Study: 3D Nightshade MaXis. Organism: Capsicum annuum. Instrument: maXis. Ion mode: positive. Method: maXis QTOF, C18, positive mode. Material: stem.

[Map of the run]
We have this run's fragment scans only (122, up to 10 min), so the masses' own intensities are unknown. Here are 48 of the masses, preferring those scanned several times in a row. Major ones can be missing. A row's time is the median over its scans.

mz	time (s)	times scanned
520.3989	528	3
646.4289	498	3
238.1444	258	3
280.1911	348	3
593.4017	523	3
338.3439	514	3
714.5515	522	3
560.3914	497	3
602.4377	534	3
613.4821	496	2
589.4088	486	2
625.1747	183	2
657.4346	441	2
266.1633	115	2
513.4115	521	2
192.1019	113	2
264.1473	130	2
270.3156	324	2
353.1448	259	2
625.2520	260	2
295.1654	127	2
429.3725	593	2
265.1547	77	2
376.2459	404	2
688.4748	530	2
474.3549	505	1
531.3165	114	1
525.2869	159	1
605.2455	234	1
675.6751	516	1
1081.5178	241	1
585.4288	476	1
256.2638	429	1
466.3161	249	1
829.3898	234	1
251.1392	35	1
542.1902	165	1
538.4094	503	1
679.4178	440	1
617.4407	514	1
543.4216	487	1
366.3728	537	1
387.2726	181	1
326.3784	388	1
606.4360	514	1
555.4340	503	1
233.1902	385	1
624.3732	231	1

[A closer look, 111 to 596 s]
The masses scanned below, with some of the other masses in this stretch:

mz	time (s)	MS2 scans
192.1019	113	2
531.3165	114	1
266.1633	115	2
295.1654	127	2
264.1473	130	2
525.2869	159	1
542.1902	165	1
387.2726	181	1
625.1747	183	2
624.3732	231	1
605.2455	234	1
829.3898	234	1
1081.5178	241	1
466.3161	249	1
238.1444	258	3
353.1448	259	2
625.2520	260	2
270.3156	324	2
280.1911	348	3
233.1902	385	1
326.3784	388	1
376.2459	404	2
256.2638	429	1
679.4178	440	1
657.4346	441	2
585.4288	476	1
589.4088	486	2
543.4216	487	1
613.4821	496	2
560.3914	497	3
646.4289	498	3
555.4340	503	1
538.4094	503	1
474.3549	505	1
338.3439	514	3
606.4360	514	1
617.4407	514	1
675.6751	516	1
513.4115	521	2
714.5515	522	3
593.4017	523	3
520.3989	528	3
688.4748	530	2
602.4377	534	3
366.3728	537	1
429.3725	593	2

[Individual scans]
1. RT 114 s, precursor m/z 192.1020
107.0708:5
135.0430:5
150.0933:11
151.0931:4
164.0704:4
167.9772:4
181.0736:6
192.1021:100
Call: Assigned ions: 164.0704 C9H10NO2+, 135.0430 C8H7O2+. Ion formula C11H14NO2+; adduct and structure open.

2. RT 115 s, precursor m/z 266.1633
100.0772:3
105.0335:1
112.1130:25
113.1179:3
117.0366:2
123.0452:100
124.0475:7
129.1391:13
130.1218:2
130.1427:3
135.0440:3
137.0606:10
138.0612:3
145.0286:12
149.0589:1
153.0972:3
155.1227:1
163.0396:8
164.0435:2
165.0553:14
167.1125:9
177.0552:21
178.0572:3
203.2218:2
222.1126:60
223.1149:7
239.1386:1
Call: By mass alone: 129.1391 C7H17N2+, 112.1130 C7H14N+.

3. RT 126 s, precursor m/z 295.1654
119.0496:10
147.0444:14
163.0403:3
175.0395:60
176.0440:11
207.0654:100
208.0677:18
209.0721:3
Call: Likely Sinapoylputrescine, COc1cc(C=CC(=O)NCCCCN)cc(OC)c1O (C15H22N2O4, [M+H]+). Confidence 0.77.
Ranked candidates for C15H22N2O4 [M+H]+:
Sinapoylputrescine, COc1cc(C=CC(=O)NCCCCN)cc(OC)c1O (0.77)
not listed (0.23)

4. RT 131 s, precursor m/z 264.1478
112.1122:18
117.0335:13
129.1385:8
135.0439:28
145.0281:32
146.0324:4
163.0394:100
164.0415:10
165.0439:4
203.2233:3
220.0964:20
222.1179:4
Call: By mass alone: 129.1385 C7H17N2+, 112.1122 C7H14N+.

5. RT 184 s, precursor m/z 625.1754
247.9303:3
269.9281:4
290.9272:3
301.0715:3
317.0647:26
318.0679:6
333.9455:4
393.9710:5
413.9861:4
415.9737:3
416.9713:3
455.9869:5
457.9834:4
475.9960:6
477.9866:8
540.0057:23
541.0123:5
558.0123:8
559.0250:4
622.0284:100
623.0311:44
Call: Ion formula C28H33O16+; adduct and structure open. Much of the strong signal is not assigned to this ion.

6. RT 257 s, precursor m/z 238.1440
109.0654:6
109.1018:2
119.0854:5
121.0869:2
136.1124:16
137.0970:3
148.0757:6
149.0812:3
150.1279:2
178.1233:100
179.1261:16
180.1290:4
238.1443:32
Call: Assigned ions: 178.1233 C11H16NO+, 148.0757 C9H10NO+, 136.1124 C9H14N+, 109.0654 C7H9O+. C13H20NO3+; most likely C13H19NO3 as [M+H]+. No structure assigned. Confidence 0.85.

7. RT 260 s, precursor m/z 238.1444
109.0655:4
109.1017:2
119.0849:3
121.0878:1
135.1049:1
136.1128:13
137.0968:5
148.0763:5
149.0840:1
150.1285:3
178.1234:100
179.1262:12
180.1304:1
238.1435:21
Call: C13H20NO3+; most likely C13H19NO3 as [M+H]+. No structure assigned. Confidence 0.86.

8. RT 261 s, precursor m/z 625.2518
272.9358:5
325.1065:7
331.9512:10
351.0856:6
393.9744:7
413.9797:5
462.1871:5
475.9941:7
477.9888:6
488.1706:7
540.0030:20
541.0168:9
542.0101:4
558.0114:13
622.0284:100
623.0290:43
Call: Assigned product ions: 488.1706 C28H26NO7+, 351.0856 C20H15O6+, 325.1065 C19H17O5+. Best ion formula, uncertain: C36H37N2O8+. Much of the strong signal is not assigned to this ion.

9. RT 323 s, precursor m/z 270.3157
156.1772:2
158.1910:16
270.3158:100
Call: Tentatively Dimethyldioctylammonium, CCCCCCCC[N+](C)(C)CCCCCCCC (C18H40N, [M]+). Confidence 0.61. Likely class: Organonitrogen compounds.
Ranked candidates for C18H40N [M]+:
Dimethyldioctylammonium, CCCCCCCC[N+](C)(C)CCCCCCCC (0.61)
not listed (0.39)

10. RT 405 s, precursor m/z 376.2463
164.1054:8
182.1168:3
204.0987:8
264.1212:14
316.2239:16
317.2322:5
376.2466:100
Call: Assigned ions: 316.2239 C18H31NNaO2+, 264.1212 C12H19NNaO4+, 204.0987 C10H15NNaO2+, 164.1054 C8H15NNaO+. C20H35NNaO4+; most likely C20H35NO4 as [M+Na]+. No structure assigned. Confidence 0.72.

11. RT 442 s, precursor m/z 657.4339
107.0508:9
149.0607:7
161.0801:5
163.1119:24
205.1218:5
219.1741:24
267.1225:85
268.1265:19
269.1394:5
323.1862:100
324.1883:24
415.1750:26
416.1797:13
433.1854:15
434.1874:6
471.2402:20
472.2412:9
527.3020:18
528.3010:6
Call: Tentatively CC(C)(C)c1cc(CCC(=O)OCC(CO)(CO)COC(=O)CCc2cc(C(C)(C)C)c(O)c(C(C)(C)C)c2)cc(C(C)(C)C)c1O (C39H60O8, [M+H]+). Confidence 0.65. Likely class: Benzene and substituted derivatives.
Ranked candidates for C39H60O8 [M+H]+:
CC(C)(C)c1cc(CCC(=O)OCC(CO)(CO)COC(=O)CCc2cc(C(C)(C)C)c(O)c(C(C)(C)C)c2)cc(C(C)(C)C)c1O (0.65)
CC(C)(C)c1cc(CCC(=O)OCC(C)(COC(=O)CCc2cc(C(C)(C)C)c(O)c(C(C)(C)C)c2)C(O)O)cc(C(C)(C)C)c1O (0.07)
not listed (0.28)

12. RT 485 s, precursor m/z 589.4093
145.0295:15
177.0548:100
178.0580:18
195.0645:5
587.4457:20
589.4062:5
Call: Best ion formula, uncertain: C35H57O7+. A better scan would help confirm this. Confidence 0.79.
Ranked candidates for C35H56O7 [M+H]+:
COc1cc(C=CC(=O)OCC2COC(=O)CCCCCCCCCCCCCCCCCCCCCO2)ccc1O (0.29)
not listed (0.71)

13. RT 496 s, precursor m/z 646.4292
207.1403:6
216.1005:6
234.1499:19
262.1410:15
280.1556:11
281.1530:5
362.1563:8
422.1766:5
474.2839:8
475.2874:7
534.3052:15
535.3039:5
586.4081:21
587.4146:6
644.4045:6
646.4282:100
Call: C35H61NNaO8+; most likely C35H61NO8 as [M+Na]+. No structure assigned. A better scan would help confirm this. Confidence 0.70.

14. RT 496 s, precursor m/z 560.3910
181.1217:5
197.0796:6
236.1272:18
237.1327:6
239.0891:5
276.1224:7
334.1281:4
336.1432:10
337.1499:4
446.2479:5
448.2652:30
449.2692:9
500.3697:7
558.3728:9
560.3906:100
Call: Ion formula C31H55NNaO6+; adduct and structure open. Confidence 0.92. Likely class: Fatty Acyls. A better scan would help confirm this.

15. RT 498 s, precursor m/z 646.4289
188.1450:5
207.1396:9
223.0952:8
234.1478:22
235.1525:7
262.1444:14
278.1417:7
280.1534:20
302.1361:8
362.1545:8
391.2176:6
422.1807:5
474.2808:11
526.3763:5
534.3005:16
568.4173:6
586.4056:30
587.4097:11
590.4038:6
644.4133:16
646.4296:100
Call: C35H61NNaO8+; most likely C35H61NO8 as [M+Na]+. No structure assigned. A better scan would help confirm this. Confidence 0.72.

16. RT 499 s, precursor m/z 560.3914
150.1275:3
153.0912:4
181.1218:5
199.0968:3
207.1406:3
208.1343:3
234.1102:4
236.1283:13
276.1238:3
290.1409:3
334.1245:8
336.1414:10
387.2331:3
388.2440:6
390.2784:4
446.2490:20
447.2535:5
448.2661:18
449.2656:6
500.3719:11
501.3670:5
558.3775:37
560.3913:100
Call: C31H55NNaO6+; most likely C31H55NO6 as [M+Na]+. No structure assigned. A better scan would help confirm this. Confidence 0.72.

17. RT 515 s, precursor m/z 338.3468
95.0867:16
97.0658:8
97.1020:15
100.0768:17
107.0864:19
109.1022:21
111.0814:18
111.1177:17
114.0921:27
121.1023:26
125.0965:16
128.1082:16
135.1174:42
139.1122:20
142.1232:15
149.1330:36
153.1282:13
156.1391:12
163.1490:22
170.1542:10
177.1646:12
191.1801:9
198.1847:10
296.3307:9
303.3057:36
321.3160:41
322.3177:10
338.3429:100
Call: By mass alone: 135.1174 C10H15+, 121.1023 C9H13+, 114.0921 C6H12NO+, 109.1022 C8H13+, 107.0864 C8H11+.

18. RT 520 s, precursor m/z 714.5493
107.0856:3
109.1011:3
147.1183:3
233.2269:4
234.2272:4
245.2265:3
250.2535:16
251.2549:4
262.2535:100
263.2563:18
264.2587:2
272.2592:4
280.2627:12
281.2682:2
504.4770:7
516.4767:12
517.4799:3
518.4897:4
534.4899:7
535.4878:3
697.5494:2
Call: Tentatively the lipid HexCer 34:2;O3 (C40H75NO9, [M+H]+). Confidence 0.53.

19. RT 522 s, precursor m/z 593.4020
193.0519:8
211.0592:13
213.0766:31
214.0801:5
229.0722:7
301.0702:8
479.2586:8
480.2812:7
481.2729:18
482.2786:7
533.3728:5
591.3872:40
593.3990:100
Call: C32H58NaO8+; most likely C32H58O8 as [M+Na]+. No structure assigned.

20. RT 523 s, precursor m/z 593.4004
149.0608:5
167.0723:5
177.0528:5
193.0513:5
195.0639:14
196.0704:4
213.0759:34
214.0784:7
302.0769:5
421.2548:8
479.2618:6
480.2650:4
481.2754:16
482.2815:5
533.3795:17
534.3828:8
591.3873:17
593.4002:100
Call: Tentatively tris(2-ethylhexyl) 2-acetyloxypropane-1,2,3-tricarboxylate, CCCCC(CC)COC(=O)CC(CC(=O)OCC(CC)CCCC)(OC(C)=O)C(=O)OCC(CC)CCCC (C32H58O8, [M+Na]+). Confidence 0.57. Likely class: Carboxylic acids and derivatives.
Ranked candidates for C32H58O8 [M+Na]+:
tris(2-ethylhexyl) 2-acetyloxypropane-1,2,3-tricarboxylate, CCCCC(CC)COC(=O)CC(CC(=O)OCC(CC)CCCC)(OC(C)=O)C(=O)OCC(CC)CCCC (0.57)
CC(=O)OC(CC(=O)OCCCCCC(C)C)(CC(=O)OCCCCCC(C)C)C(=O)OCCCCCC(C)C (0.06)
not listed (0.37)

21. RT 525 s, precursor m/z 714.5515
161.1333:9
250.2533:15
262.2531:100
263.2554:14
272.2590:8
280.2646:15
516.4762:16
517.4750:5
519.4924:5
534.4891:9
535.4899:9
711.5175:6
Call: Assigned product ions: 516.4762 C34H62NO2+, 262.2531 C18H32N+, 250.2533 C17H32N+. Tentatively the lipid HexCer 34:2;O3 (C40H75NO9, [M+H]+). Confidence 0.52.

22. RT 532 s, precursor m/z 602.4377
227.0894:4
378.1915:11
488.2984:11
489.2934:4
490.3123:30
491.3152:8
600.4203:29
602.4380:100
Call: Best ion formula, uncertain: C34H61NNaO6+. A better scan would help confirm this. Confidence 0.81.

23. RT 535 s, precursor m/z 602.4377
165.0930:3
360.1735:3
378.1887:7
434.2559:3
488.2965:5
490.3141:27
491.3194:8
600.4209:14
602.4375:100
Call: Best ion formula, uncertain: C34H61NNaO6+. A better scan would help confirm this. Confidence 0.81.

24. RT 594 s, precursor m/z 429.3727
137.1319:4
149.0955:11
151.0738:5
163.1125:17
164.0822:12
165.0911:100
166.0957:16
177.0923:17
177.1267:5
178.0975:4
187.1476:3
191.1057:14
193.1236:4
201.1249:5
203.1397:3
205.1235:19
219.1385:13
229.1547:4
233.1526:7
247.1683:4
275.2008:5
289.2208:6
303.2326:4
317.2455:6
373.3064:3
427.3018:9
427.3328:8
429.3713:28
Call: C29H49O2+; most likely C29H48O2 as [M+H]+. No structure assigned. Confidence 0.71. Likely class: Prenol lipids.

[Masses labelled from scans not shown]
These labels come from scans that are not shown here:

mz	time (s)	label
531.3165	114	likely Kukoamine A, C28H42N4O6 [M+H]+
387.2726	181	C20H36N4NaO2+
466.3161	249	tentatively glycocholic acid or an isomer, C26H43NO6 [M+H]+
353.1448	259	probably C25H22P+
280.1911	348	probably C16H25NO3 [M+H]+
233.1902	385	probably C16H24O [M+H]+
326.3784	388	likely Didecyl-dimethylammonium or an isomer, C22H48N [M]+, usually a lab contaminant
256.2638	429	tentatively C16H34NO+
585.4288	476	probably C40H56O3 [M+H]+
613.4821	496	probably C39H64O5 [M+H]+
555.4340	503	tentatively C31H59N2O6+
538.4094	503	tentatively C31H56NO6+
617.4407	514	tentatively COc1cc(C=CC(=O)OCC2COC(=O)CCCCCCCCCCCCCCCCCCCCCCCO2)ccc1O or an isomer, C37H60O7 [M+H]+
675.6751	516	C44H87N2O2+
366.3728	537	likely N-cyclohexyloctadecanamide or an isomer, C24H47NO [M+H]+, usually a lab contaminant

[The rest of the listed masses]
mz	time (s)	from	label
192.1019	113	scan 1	probably C11H14NO2+
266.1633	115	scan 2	unassigned
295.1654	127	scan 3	likely Sinapoylputrescine, C15H22N2O4 [M+H]+
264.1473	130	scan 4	unassigned
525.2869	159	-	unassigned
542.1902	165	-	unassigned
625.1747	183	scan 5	probably C28H33O16+ (the spectrum may be mixed)
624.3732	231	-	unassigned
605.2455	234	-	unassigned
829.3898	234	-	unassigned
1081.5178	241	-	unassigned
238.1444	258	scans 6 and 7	probably C13H19NO3 [M+H]+
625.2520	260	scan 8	tentatively C36H37N2O8+ (the spectrum may be mixed)
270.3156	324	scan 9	tentatively Dimethyldioctylammonium, C18H40N [M]+, usually a lab contaminant
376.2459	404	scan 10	probably C20H35NO4 [M+Na]+
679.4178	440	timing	probably [M+Na]+ of the molecule that gives 657.4346 (C39H60O8), usually a lab contaminant
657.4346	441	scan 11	tentatively CC(C)(C)c1cc(CCC(=O)OCC(CO)(CO)COC(=O)CCc2cc(C(C)(C)C)c(O)c(C(C)(C)C)c2)cc(C(C)(C)C)c1O, C39H60O8 [M+H]+, usually a lab contaminant
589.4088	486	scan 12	tentatively C35H57O7+
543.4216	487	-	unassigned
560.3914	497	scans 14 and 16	probably C31H55NO6 [M+Na]+
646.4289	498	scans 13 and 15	probably C35H61NO8 [M+Na]+
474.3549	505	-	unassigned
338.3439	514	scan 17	unassigned
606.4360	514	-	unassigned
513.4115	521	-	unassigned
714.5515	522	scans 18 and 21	tentatively HexCer 34:2;O3, C40H75NO9 [M+H]+
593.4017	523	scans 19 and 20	tentatively tris(2-ethylhexyl) 2-acetyloxypropane-1,2,3-tricarboxylate, C32H58O8 [M+Na]+, usually a lab contaminant
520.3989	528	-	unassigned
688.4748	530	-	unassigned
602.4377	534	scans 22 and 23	tentatively C34H61NNaO6+
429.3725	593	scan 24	probably C29H48O2 [M+H]+

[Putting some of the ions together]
- At 441 s, 2 masses probably come from one molecule, tentatively CC(C)(C)c1cc(CCC(=O)OCC(CO)(CO)COC(=O)CCc2cc(C(C)(C)C)c(O)c(C(C)(C)C)c2)cc(C(C)(C)C)c1O (C39H60O8), usually a lab contaminant: 657.4346 [M+H]+ and 679.4178 [M+Na]+.